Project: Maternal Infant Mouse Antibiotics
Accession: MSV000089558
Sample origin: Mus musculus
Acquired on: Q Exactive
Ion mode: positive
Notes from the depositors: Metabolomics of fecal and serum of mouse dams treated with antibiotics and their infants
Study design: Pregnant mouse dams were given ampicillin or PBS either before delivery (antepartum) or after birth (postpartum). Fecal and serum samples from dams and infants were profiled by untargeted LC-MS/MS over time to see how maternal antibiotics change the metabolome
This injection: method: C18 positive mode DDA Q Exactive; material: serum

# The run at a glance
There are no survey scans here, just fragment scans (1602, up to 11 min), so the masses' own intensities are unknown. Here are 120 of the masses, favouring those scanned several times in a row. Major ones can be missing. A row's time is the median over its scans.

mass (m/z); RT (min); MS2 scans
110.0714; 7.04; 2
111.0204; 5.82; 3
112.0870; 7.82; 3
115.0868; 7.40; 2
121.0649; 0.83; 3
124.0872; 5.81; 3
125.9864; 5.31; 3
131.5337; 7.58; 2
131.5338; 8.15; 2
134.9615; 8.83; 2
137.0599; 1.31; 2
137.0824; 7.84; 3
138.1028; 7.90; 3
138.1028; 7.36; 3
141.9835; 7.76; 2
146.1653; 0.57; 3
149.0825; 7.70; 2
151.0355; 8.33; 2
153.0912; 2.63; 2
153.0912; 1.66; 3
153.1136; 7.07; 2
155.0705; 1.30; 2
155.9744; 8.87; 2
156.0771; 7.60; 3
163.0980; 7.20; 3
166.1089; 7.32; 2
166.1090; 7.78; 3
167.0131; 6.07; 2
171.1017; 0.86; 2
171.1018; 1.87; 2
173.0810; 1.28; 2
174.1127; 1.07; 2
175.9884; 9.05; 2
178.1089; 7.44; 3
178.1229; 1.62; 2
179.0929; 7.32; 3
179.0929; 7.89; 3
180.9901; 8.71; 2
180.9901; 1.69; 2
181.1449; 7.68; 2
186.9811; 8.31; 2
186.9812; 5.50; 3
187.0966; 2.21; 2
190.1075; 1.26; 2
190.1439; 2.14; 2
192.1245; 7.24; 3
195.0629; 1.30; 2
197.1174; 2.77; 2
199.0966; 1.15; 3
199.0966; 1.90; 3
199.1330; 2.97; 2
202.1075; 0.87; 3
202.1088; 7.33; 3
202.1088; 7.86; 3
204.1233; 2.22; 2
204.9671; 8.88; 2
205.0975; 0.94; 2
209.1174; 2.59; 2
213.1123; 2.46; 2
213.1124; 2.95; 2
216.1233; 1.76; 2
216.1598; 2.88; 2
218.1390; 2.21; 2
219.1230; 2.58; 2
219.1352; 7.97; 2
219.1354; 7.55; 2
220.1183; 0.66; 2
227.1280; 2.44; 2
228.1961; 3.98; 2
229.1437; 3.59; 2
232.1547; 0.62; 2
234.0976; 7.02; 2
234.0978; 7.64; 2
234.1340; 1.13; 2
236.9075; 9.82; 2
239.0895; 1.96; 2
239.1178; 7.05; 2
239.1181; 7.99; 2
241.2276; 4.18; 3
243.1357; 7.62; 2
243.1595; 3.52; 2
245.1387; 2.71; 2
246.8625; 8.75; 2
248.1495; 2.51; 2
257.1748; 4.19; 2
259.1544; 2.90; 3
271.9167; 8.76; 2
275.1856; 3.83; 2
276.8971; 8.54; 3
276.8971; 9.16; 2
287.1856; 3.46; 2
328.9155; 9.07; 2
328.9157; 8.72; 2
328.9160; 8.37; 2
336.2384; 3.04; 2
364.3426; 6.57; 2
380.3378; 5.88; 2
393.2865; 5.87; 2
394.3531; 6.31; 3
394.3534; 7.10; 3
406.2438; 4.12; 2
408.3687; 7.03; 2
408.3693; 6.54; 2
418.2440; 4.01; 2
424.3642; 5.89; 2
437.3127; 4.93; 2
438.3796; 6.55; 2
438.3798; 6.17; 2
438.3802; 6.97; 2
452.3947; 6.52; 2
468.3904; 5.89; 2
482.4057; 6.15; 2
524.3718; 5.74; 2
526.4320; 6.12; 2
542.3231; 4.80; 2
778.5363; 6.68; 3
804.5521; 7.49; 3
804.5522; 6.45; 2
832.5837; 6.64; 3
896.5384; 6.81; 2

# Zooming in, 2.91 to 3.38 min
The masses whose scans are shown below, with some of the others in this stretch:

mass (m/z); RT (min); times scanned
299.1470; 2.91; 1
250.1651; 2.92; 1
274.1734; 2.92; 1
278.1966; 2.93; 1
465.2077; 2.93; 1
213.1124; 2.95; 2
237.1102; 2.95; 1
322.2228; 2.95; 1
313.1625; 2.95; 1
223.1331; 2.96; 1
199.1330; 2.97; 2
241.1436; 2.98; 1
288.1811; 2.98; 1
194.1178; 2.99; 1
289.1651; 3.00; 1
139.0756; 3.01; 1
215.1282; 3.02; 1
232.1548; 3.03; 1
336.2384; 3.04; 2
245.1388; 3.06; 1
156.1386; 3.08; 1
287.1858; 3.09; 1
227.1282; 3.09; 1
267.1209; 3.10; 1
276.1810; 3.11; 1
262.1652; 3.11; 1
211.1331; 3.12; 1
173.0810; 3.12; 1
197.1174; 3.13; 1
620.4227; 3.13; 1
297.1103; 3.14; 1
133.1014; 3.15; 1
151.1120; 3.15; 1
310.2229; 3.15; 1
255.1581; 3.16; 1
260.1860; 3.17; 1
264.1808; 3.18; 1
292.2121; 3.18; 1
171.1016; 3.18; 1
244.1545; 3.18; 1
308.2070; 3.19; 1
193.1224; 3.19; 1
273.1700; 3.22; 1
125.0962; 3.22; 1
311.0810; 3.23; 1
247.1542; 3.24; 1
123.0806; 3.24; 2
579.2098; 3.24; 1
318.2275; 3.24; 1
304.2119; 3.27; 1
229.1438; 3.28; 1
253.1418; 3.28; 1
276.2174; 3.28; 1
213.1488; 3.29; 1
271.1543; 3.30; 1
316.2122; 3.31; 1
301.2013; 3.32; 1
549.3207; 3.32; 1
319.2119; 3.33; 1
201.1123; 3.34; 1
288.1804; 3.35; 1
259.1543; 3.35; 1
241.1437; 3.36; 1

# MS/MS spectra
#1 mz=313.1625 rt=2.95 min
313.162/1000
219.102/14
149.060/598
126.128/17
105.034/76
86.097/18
C14H26NaO6+; most likely C14H26O6 as [M+Na]+. No structure assigned. This ion alone may not settle the call. Confidence 0.92.
Peak assignments: 313.162 precursor; 149.060 C9H9O2+; 105.034 C7H5O+

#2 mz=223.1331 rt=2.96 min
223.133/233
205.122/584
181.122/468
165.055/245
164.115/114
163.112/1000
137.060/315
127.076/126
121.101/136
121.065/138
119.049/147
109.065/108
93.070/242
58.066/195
Composition C13H19O3+; not identified further. Confidence 1.00.
Peak assignments: 223.133 precursor; 205.122 C13H17O2+ (H2O lost); 181.122 C11H17O2+ (C2H2O lost); 165.055 C9H9O3+ (C4H10 lost); 163.112 C11H15O+ (C2H4O2 lost); 137.060 C8H9O2+ (C5H10O lost); 127.076 C7H11O2+ (C6H8O lost); 121.101 C9H13+ (C4H6O3 lost); 121.065 C8H9O+ (C5H10O2 lost); 119.049 C8H7O+ (C5H12O2 lost); 109.065 C7H9O+ (C6H10O2 lost); 93.070 C7H9+ (C6H10O3 lost)

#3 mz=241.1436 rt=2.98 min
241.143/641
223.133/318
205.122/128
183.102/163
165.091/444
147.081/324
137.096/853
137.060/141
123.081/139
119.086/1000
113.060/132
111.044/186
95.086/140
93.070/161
C13H21O4+; most likely C13H20O4 as [M+H]+. No structure assigned. Confidence 0.83.
Peak assignments: 241.143 precursor; 223.133 C13H19O3+ (H2O lost); 205.122 C13H17O2+ (2 H2O lost); 183.102 C10H15O3+ (C3H6O lost); 165.091 C10H13O2+ (C3H8O2 lost); 147.081 C10H11O+; 137.096 C9H13O+ (C4H8O3 lost); 137.060 C8H9O2+ (C5H12O2 lost); 123.081 C8H11O+ (C5H10O3 lost); 119.086 C9H11+ (C4H10O4 lost); 113.060 C6H9O2+ (C7H12O2 lost); 111.044 C6H7O2+ (C7H14O2 lost); 95.086 C7H11+ (C6H10O4 lost); 93.070 C7H9+ (C6H12O4 lost)

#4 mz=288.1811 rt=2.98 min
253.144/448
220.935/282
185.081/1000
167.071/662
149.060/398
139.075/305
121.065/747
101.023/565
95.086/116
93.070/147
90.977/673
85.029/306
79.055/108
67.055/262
C14H26NO5+; most likely C14H22O5 as [M+NH4]+. No structure assigned. Confidence 0.98.
Peak assignments: 253.144 C14H21O4+ (H2O + NH3 lost); 185.081 C9H13O4+ (C5H13NO lost); 149.060 C9H9O2+; 139.075 C8H11O2+ (C6H15NO3 lost); 121.065 C8H9O+; 101.023 C4H5O3+ (C10H21NO2 lost); 95.086 C7H11+ (C7H15NO5 lost); 93.070 C7H9+ (C7H17NO5 lost); 85.029 C4H5O2+; 79.055 C6H7+; 67.055 C5H7+

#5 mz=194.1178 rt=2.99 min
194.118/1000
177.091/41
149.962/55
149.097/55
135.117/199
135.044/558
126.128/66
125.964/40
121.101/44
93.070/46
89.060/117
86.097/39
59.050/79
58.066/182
Composition C11H16NO2+; not identified further. Confidence 0.99.
Peak assignments: 194.118 precursor; 177.091 C11H13O2+ (NH3 lost); 149.097 C10H13O+ (CH3NO lost); 135.117 C10H15+ (CHNO2 lost); 135.044 C8H7O2+ (C3H9N lost); 121.101 C9H13+ (C2H3NO2 lost); 93.070 C7H9+ (C4H7NO2 lost); 86.097 C5H12N+ (C6H4O2 lost); 59.050 C3H7O+ (C8H9NO lost); 58.066 C3H8N+ (C8H8O2 lost)
Ranked candidates: (3-carboxyphenyl)methyl-trimethylazanium, C[N+](C)(C)Cc1cccc(C(=O)O)c1 as [M]+ 0.22; (4-carboxyphenyl)methyl-trimethylazanium, C[N+](C)(C)Cc1ccc(C(=O)O)cc1 as [M]+ 0.17; 1,3-Benzodioxolylbutanamine, CCC(N)Cc1ccc2c(c1)OCO2 as [M+H]+ 0.11; C[N+](C)(C)CC(=O)c1ccc(O)cc1 as [M]+ (in silico) 0.03; not listed 0.47

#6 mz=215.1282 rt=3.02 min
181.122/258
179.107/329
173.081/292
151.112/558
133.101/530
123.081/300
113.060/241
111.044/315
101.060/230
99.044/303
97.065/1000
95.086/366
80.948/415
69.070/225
Composition C11H19O4+; not identified further. Confidence 0.99.
Peak assignments: 179.107 C11H15O2+ (2 H2O lost); 173.081 C8H13O4+ (C3H6 lost); 151.112 C10H15O+ (CH2O2 + H2O lost); 133.101 C10H13+; 123.081 C8H11O+ (C3H8O3 lost); 113.060 C6H9O2+ (C5H10O2 lost); 111.044 C6H7O2+ (C5H12O2 lost); 101.060 C5H9O2+ (C6H10O2 lost); 99.044 C5H7O2+ (C6H12O2 lost); 97.065 C6H9O+ (C5H10O3 lost); 95.086 C7H11+ (C4H8O4 lost); 69.070 C5H9+ (C6H10O4 lost)

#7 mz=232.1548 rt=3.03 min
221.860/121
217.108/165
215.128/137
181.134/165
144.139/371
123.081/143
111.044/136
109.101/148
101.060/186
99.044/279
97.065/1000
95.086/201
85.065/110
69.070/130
Composition C11H22NO4+; not identified further. Confidence 1.00.
Peak assignments: 215.128 C11H19O4+ (NH3 lost); 123.081 C8H11O+; 111.044 C6H7O2+; 109.101 C8H13+ (C3H9NO4 lost); 101.060 C5H9O2+ (C6H13NO2 lost); 99.044 C5H7O2+ (C6H15NO2 lost); 97.065 C6H9O+ (C5H13NO3 lost); 95.086 C7H11+ (C4H11NO4 lost); 85.065 C5H9O+ (C6H13NO3 lost); 69.070 C5H9+ (C6H13NO4 lost)

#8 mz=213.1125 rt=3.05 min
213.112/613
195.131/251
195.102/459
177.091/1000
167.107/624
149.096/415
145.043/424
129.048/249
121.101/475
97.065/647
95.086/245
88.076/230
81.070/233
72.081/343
C11H17O4+; most likely C11H16O4 as [M+H]+. No structure assigned. Confidence 0.93.
Peak assignments: 213.112 precursor; 195.102 C11H15O3+ (H2O lost); 177.091 C11H13O2+ (2 H2O lost); 167.107 C10H15O2+ (CH2O2 lost); 149.096 C10H13O+ (CH2O2 + H2O lost); 121.101 C9H13+ (C2H4O4 lost); 97.065 C6H9O+ (C5H8O3 lost); 95.086 C7H11+ (C4H6O4 lost); 81.070 C6H9+ (C5H8O4 lost)

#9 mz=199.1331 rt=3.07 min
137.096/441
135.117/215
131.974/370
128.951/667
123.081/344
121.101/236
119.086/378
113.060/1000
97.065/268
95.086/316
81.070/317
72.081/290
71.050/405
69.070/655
C11H19O3+; most likely C11H18O3 as [M+H]+. No structure assigned. Confidence 0.93.
Peak assignments: 137.096 C9H13O+ (C2H6O2 lost); 135.117 C10H15+ (CH2O2 + H2O lost); 123.081 C8H11O+ (C3H8O2 lost); 121.101 C9H13+ (C2H6O3 lost); 119.086 C9H11+; 113.060 C6H9O2+ (C5H10O lost); 97.065 C6H9O+ (C5H10O2 lost); 95.086 C7H11+ (C4H8O3 lost); 81.070 C6H9+ (C5H10O3 lost); 71.050 C4H7O+ (C7H12O2 lost); 69.070 C5H9+ (C6H10O3 lost)

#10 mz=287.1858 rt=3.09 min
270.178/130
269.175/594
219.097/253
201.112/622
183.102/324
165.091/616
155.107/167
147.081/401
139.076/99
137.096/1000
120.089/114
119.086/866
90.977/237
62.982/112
C15H27O5+; most likely C15H26O5 as [M+H]+. No structure assigned. Confidence 0.84.
Peak assignments: 269.175 C15H25O4+ (H2O lost); 201.112 C10H17O4+ (C5H10O lost); 183.102 C10H15O3+ (C5H12O2 lost); 155.107 C9H15O2+ (C6H12O3 lost); 147.081 C10H11O+; 139.076 C8H11O2+ (C7H16O3 lost); 137.096 C9H13O+ (C6H14O4 lost); 119.086 C9H11+

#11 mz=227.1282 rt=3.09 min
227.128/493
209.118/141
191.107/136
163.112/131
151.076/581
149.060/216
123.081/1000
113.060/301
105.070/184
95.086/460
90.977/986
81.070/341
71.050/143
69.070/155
Composition C12H19O4+; not identified further. Confidence 1.00.
Peak assignments: 227.128 precursor; 209.118 C12H17O3+ (H2O lost); 191.107 C12H15O2+ (2 H2O lost); 163.112 C11H15O+ (CH2O2 + H2O lost); 151.076 C9H11O2+ (C3H8O2 lost); 149.060 C9H9O2+; 123.081 C8H11O+ (C4H8O3 lost); 113.060 C6H9O2+ (C6H10O2 lost); 105.070 C8H9+ (C4H10O4 lost); 95.086 C7H11+ (C5H8O4 lost); 81.070 C6H9+ (C6H10O4 lost); 71.050 C4H7O+ (C8H12O3 lost); 69.070 C5H9+ (C7H10O4 lost)

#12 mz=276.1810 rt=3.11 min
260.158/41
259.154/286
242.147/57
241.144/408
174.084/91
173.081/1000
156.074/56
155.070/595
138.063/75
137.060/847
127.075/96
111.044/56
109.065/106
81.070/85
Composition C13H26NO5+; not identified further. Confidence 0.99.
Peak assignments: 259.154 C13H23O5+ (NH3 lost); 241.144 C13H21O4+ (H2O + NH3 lost); 173.081 C8H13O4+ (C5H13NO lost); 137.060 C8H9O2+; 127.075 C7H11O2+ (C6H15NO3 lost); 111.044 C6H7O2+; 109.065 C7H9O+; 81.070 C6H9+ (C7H17NO5 lost)

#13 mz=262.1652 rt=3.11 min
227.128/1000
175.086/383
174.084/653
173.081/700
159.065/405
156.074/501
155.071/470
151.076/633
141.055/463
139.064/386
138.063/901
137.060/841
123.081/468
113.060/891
C12H24NO5+; most likely C12H20O5 as [M+NH4]+. No structure assigned. Confidence 0.99.
Peak assignments: 227.128 C12H19O4+ (H2O + NH3 lost); 173.081 C8H13O4+ (C4H11NO lost); 159.065 C7H11O4+ (C5H13NO lost); 151.076 C9H11O2+; 141.055 C7H9O3+; 137.060 C8H9O2+; 123.081 C8H11O+; 113.060 C6H9O2+ (C6H15NO3 lost)

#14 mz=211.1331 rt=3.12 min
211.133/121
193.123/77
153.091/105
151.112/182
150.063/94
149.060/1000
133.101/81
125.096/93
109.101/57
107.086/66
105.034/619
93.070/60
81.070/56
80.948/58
Composition C12H19O3+; not identified further. Confidence 1.00.
Peak assignments: 211.133 precursor; 193.123 C12H17O2+ (H2O lost); 153.091 C9H13O2+ (C3H6O lost); 151.112 C10H15O+ (C2H4O2 lost); 149.060 C9H9O2+; 133.101 C10H13+ (C2H6O3 lost); 125.096 C8H13O+ (C4H6O2 lost); 109.101 C8H13+ (C4H6O3 lost); 107.086 C8H11+ (C4H8O3 lost); 105.034 C7H5O+; 93.070 C7H9+ (C5H10O3 lost); 81.070 C6H9+ (C6H10O3 lost)

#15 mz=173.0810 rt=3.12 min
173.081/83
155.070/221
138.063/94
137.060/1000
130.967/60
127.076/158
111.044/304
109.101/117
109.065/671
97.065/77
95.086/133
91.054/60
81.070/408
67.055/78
Composition C8H13O4+; not identified further. Confidence 1.00.
Peak assignments: 173.081 precursor; 155.070 C8H11O3+ (H2O lost); 137.060 C8H9O2+ (2 H2O lost); 127.076 C7H11O2+ (CH2O2 lost); 111.044 C6H7O2+ (C2H6O2 lost); 109.065 C7H9O+ (CH2O2 + H2O lost); 97.065 C6H9O+ (C2H4O3 lost); 95.086 C7H11+ (CH2O4 lost); 91.054 C7H7+; 81.070 C6H9+ (C2H4O4 lost); 67.055 C5H7+ (C3H6O4 lost)

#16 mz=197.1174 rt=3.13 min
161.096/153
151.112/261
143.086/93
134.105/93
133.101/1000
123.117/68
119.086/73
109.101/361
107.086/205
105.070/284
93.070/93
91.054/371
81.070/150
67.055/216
Composition C11H17O3+; not identified further. Confidence 1.00.
Peak assignments: 161.096 C11H13O+ (2 H2O lost); 151.112 C10H15O+ (CH2O2 lost); 143.086 C11H11+ (3 H2O lost); 133.101 C10H13+ (CH2O2 + H2O lost); 123.117 C9H15+ (C2H2O3 lost); 119.086 C9H11+ (C2H6O3 lost); 109.101 C8H13+ (C3H4O3 lost); 107.086 C8H11+ (C3H6O3 lost); 105.070 C8H9+ (C3H8O3 lost); 93.070 C7H9+ (C4H8O3 lost); 91.054 C7H7+ (C4H10O3 lost); 81.070 C6H9+ (C5H8O3 lost); 67.055 C5H7+ (C6H10O3 lost)
Ranked candidates for C11H16O3 [M+H]+: Loliolide, CC1(C)CC(O)CC2(C)OC(=O)C=C12 0.27; 1-oxacyclododec-9-ene-2,12-dione, O=C1CC=CCCCCCCC(=O)O1 0.04; not listed 0.69

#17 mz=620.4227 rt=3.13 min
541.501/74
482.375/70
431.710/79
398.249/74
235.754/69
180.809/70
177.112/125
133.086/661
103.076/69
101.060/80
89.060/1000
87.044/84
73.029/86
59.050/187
C28H62NO13+; most likely C28H58O13 as [M+NH4]+. No structure assigned. Confidence 0.79.
Peak assignments: 177.112 C8H17O4+; 133.086 C6H13O3+; 103.076 C5H11O2+; 101.060 C5H9O2+; 89.060 C4H9O2+; 87.044 C4H7O2+; 73.029 C3H5O2+; 59.050 C3H7O+
Ranked candidates for C28H58O13 [M+NH4]+: COCCOCCOCCOCCOCCOCCOCCOCCOCCOCCOCCOCCOC(C)C 0.10; not listed 0.90

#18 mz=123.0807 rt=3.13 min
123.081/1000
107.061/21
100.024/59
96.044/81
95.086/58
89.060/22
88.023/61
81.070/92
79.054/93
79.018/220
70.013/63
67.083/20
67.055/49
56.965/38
C8H11O+; most likely C8H10O as [M+H]+. No structure assigned. Confidence 0.97.
Peak assignments: 123.081 precursor; 95.086 C7H11+ (CO lost); 81.070 C6H9+ (C2H2O lost); 79.054 C6H7+ (C2H4O lost); 79.018 C5H3O+ (C3H8 lost); 67.055 C5H7+ (C3H4O lost)

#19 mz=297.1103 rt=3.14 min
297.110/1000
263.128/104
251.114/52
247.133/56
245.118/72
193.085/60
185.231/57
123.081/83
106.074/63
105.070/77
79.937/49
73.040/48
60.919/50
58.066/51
Best ion formula, uncertain: C13H22KO5+. This ion alone may not settle the call.

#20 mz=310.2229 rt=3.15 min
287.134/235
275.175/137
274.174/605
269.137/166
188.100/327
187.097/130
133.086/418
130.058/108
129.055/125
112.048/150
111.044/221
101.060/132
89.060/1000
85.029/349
C14H32NO6+; most likely C14H28O6 as [M+NH4]+. No structure assigned. Confidence 0.86.
Peak assignments: 133.086 C6H13O3+ (C8H19NO3 lost); 129.055 C6H9O3+; 111.044 C6H7O2+; 101.060 C5H9O2+; 89.060 C4H9O2+; 85.029 C4H5O2+

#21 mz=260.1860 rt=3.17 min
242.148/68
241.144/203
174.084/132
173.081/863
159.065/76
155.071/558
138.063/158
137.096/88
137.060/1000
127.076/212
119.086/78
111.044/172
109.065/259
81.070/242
C13H26NO4+; most likely C13H22O4 as [M+NH4]+. No structure assigned. Confidence 0.98.
Peak assignments: 173.081 C8H13O4+ (C5H13N lost); 159.065 C7H11O4+ (C6H15N lost); 137.096 C9H13O+; 137.060 C8H9O2+; 127.076 C7H11O2+ (C6H15NO2 lost); 119.086 C9H11+; 111.044 C6H7O2+; 109.065 C7H9O+; 81.070 C6H9+ (C7H17NO4 lost)

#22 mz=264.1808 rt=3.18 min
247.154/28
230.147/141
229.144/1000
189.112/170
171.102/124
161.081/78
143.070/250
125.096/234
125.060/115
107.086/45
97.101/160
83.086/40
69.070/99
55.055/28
Tentatively 9-(3-hydroxypropoxy)-9-oxononanoic acid, O=C(O)CCCCCCCC(=O)OCCCO or a related isomer (C12H22O5, [M+NH4]+). Confidence 0.52.
Peak assignments: 229.144 C12H21O4+ (H2O + NH3 lost); 189.112 C9H17O4+ (C3H9NO lost); 171.102 C9H15O3+; 161.081 C7H13O4+ (C5H13NO lost); 143.070 C7H11O3+; 125.096 C8H13O+; 125.060 C7H9O2+; 107.086 C8H11+; 97.101 C7H13+ (C5H13NO5 lost); 83.086 C6H11+ (C6H15NO5 lost); 69.070 C5H9+ (C7H17NO5 lost)
Ranked candidates for C12H22O5 [M+NH4]+: 9-(3-hydroxypropoxy)-9-oxononanoic acid, O=C(O)CCCCCCCC(=O)OCCCO 0.31; 9-(2-hydroxypropoxy)-9-oxononanoic acid, CC(O)COC(=O)CCCCCCCC(=O)O 0.19; not listed 0.50

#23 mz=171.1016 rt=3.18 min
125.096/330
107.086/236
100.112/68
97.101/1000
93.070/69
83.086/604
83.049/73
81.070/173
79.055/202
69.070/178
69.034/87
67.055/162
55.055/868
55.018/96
Composition C9H15O3+; not identified further. Confidence 1.00.
Peak assignments: 125.096 C8H13O+ (CH2O2 lost); 107.086 C8H11+ (CH2O2 + H2O lost); 97.101 C7H13+ (C2H2O3 lost); 93.070 C7H9+ (C2H6O3 lost); 83.086 C6H11+ (C3H4O3 lost); 83.049 C5H7O+ (C4H8O2 lost); 81.070 C6H9+ (C3H6O3 lost); 79.055 C6H7+ (C3H8O3 lost); 69.070 C5H9+ (C4H6O3 lost); 69.034 C4H5O+ (C5H10O2 lost); 67.055 C5H7+ (C4H8O3 lost); 55.055 C4H7+ (C5H8O3 lost); 55.018 C3H3O+ (C6H12O2 lost)

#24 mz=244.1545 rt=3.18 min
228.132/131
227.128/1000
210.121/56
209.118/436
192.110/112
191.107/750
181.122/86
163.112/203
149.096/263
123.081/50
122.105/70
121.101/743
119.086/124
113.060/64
Composition C12H22NO4+; not identified further. Confidence 1.00.
Peak assignments: 227.128 C12H19O4+ (NH3 lost); 209.118 C12H17O3+ (H2O + NH3 lost); 191.107 C12H15O2+ (2 H2O + NH3 lost); 181.122 C11H17O2+ (CH5NO2 lost); 163.112 C11H15O+; 149.096 C10H13O+; 123.081 C8H11O+ (C4H11NO3 lost); 121.101 C9H13+ (C3H9NO4 lost); 119.086 C9H11+; 113.060 C6H9O2+ (C6H13NO2 lost)

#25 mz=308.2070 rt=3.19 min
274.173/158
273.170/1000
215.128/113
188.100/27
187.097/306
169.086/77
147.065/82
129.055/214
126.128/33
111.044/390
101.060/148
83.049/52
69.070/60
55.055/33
C14H30NO6+; most likely C14H26O6 as [M+NH4]+. No structure assigned. Confidence 0.99.
Peak assignments: 273.170 C14H25O5+ (H2O + NH3 lost); 215.128 C11H19O4+; 169.086 C9H13O3+; 147.065 C6H11O4+ (C8H19NO2 lost); 129.055 C6H9O3+; 111.044 C6H7O2+; 101.060 C5H9O2+; 83.049 C5H7O+; 69.070 C5H9+

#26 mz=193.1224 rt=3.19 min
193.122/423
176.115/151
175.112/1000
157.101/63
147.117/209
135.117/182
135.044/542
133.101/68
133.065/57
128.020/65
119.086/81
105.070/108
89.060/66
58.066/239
Composition C12H17O2+; not identified further. Confidence 1.00.
Peak assignments: 193.122 precursor; 175.112 C12H15O+ (H2O lost); 157.101 C12H13+ (2 H2O lost); 147.117 C11H15+ (CH2O2 lost); 135.117 C10H15+ (C2H2O2 lost); 135.044 C8H7O2+ (C4H10 lost); 133.101 C10H13+ (C2H4O2 lost); 133.065 C9H9O+ (C3H8O lost); 119.086 C9H11+ (C3H6O2 lost); 105.070 C8H9+ (C4H8O2 lost)

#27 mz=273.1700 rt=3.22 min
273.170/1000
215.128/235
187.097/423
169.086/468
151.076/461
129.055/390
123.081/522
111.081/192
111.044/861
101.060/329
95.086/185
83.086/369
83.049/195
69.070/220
Comes out with scan 25, and the two masses fit one molecule, C14H26O6, as [M+NH4]+ there and [M+H-H2O]+ here. That would make the ion C14H25O5+.
Peak assignments: 273.170 precursor; 215.128 C11H19O4+ (C3H6O lost); 187.097 C9H15O4+ (C5H10O lost); 169.086 C9H13O3+ (C5H12O2 lost); 129.055 C6H9O3+ (C8H16O2 lost); 123.081 C8H11O+ (C6H14O4 lost); 111.081 C7H11O+ (C7H14O4 lost); 111.044 C6H7O2+ (C8H18O3 lost); 101.060 C5H9O2+ (C9H16O3 lost); 95.086 C7H11+ (C7H14O5 lost); 83.086 C6H11+ (C8H14O5 lost); 83.049 C5H7O+ (C9H18O4 lost); 69.070 C5H9+

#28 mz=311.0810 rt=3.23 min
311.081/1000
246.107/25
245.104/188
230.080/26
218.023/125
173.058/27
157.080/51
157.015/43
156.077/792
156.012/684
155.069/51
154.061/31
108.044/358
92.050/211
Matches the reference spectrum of Sulfadimethoxine. Formula C12H14N4O4S, ion [M+H]+, structure COc1cc(NS(=O)(=O)c2ccc(N)cc2)nc(OC)n1. Could also be Sulfadoxine (COc1ncnc(NS(=O)(=O)c2ccc(N)cc2)c1OC).
Peak assignments: 311.081 precursor; 245.104 C12H13N4O2+ (H2O2S lost); 218.023 C6H8N3O4S+ (C6H7N lost); 156.077 C6H10N3O2+ (C6H5NO2S lost); 156.012 C6H6NO2S+ (C6H9N3O2 lost); 154.061 C6H8N3O2+ (C6H7NO2S lost); 108.044 C6H6NO+; 92.050 C6H6N+

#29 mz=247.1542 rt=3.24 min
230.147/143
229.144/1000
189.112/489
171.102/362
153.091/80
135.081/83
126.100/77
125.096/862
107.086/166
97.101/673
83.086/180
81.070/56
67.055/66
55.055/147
Appears at about the same time as scan 22, and together they fit one molecule, C12H22O5, as [M+NH4]+ there and [M+H]+ here. So this ion is probably C12H23O5+.
Peak assignments: 229.144 C12H21O4+ (H2O lost); 171.102 C9H15O3+ (C3H8O2 lost); 153.091 C9H13O2+; 135.081 C9H11O+; 125.096 C8H13O+ (C4H10O4 lost); 107.086 C8H11+; 97.101 C7H13+ (C5H10O5 lost); 83.086 C6H11+ (C6H12O5 lost); 81.070 C6H9+ (C6H14O5 lost); 67.055 C5H7+ (C7H16O5 lost); 55.055 C4H7+ (C8H16O5 lost)

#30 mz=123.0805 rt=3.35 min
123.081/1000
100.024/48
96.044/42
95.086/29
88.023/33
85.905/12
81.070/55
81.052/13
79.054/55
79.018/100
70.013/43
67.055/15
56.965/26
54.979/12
C8H11O+; most likely C8H10O as [M+H]+. No structure assigned. Confidence 0.97.
Peak assignments: 123.081 precursor; 95.086 C7H11+ (CO lost); 81.070 C6H9+ (C2H2O lost); 79.054 C6H7+ (C2H4O lost); 79.018 C5H3O+ (C3H8 lost); 67.055 C5H7+ (C3H4O lost)

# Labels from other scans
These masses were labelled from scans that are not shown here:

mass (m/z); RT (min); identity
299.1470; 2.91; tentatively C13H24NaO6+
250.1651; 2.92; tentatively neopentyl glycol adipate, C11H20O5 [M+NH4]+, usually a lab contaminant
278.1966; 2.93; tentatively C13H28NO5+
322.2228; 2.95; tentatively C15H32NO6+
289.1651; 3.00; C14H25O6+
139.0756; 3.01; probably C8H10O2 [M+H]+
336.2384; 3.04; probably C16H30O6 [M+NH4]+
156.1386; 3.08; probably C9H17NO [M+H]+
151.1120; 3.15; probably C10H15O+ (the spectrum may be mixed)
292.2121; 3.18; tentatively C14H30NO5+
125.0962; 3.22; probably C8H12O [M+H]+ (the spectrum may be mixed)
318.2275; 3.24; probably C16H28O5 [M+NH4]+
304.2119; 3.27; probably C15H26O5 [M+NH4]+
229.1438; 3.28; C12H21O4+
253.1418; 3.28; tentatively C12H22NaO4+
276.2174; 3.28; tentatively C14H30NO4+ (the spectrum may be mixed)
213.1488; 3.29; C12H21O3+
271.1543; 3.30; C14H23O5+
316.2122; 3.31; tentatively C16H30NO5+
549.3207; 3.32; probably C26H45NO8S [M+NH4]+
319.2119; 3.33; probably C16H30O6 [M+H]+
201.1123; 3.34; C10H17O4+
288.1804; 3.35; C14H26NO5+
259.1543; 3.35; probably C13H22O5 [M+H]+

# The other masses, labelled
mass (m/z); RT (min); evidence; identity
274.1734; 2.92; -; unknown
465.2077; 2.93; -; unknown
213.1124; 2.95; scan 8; probably C11H16O4 [M+H]+
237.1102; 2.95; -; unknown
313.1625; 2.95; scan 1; probably C14H26O6 [M+Na]+
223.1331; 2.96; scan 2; C13H19O3+
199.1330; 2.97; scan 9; probably C11H18O3 [M+H]+
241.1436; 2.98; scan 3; probably C13H20O4 [M+H]+
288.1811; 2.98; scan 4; probably C14H22O5 [M+NH4]+
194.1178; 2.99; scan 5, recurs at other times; C11H16NO2+ (perhaps background, or a peak's tail)
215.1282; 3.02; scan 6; C11H19O4+
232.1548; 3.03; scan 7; C11H22NO4+
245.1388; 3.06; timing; probably [M+H]+ of the molecule that gives 262.1652 (C12H20O5)
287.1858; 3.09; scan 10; probably C15H26O5 [M+H]+
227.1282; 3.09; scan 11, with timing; probably [M+H-H2O]+ of the molecule that gives 262.1652 (C12H20O5)
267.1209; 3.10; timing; probably [M+Na]+ of the molecule that gives 262.1652 (C12H20O5)
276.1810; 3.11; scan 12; C13H26NO5+
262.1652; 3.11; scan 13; probably C12H20O5 [M+NH4]+
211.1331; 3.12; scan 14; C12H19O3+
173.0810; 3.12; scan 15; C8H13O4+
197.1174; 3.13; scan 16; C11H17O3+
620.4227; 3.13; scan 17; probably C28H58O13 [M+NH4]+
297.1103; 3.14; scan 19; tentatively C13H22KO5+
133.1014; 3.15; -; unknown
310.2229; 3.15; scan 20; probably C14H28O6 [M+NH4]+
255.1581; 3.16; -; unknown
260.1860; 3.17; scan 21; probably C13H22O4 [M+NH4]+
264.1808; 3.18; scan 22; tentatively 9-(3-hydroxypropoxy)-9-oxononanoic acid or an isomer, C12H22O5 [M+NH4]+, usually a lab contaminant
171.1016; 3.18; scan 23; C9H15O3+
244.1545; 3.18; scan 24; C12H22NO4+
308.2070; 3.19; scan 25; probably C14H26O6 [M+NH4]+
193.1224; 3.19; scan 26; C12H17O2+
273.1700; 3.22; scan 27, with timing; probably [M+H-H2O]+ of the molecule that gives 308.2070 (C14H26O6)
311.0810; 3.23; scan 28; putatively Sulfadimethoxine or an isomer, C12H14N4O4S [M+H]+, often an added standard
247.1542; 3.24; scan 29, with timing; probably [M+H]+ of the molecule that gives 264.1808 (tentatively 9-(3-hydroxypropoxy)-9-oxononanoic acid or an isomer), usually a lab contaminant
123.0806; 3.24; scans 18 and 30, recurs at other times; probably C8H10O [M+H]+ (perhaps background, or a peak's tail)
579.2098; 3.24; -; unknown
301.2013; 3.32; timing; probably [M+H-H2O]+ of the molecule that gives 319.2119 (C16H30O6)
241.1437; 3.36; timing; probably [M+H-H2O]+ of the molecule that gives 259.1543 (C13H22O5)

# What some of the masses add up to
- At 3.11 min, 4 masses probably come from one molecule, C12H20O5: 262.1652 [M+NH4]+, 245.1388 [M+H]+, 267.1209 [M+Na]+ and 227.1282 [M+H-H2O]+.
- At 3.18 min, 2 masses probably come from one molecule, tentatively 9-(3-hydroxypropoxy)-9-oxononanoic acid or an isomer (C12H22O5), usually a lab contaminant: 264.1808 [M+NH4]+ and 247.1542 [M+H]+.
- At 3.19 min, 2 masses probably come from one molecule, C14H26O6: 308.2070 [M+NH4]+ and 273.1700 [M+H-H2O]+.
- At 3.33 min, 2 masses probably come from one molecule, C16H30O6: 319.2119 [M+H]+ and 301.2013 [M+H-H2O]+.
- At 3.35 min, 2 masses probably come from one molecule, C13H22O5: 259.1543 [M+H]+ and 241.1437 [M+H-H2O]+.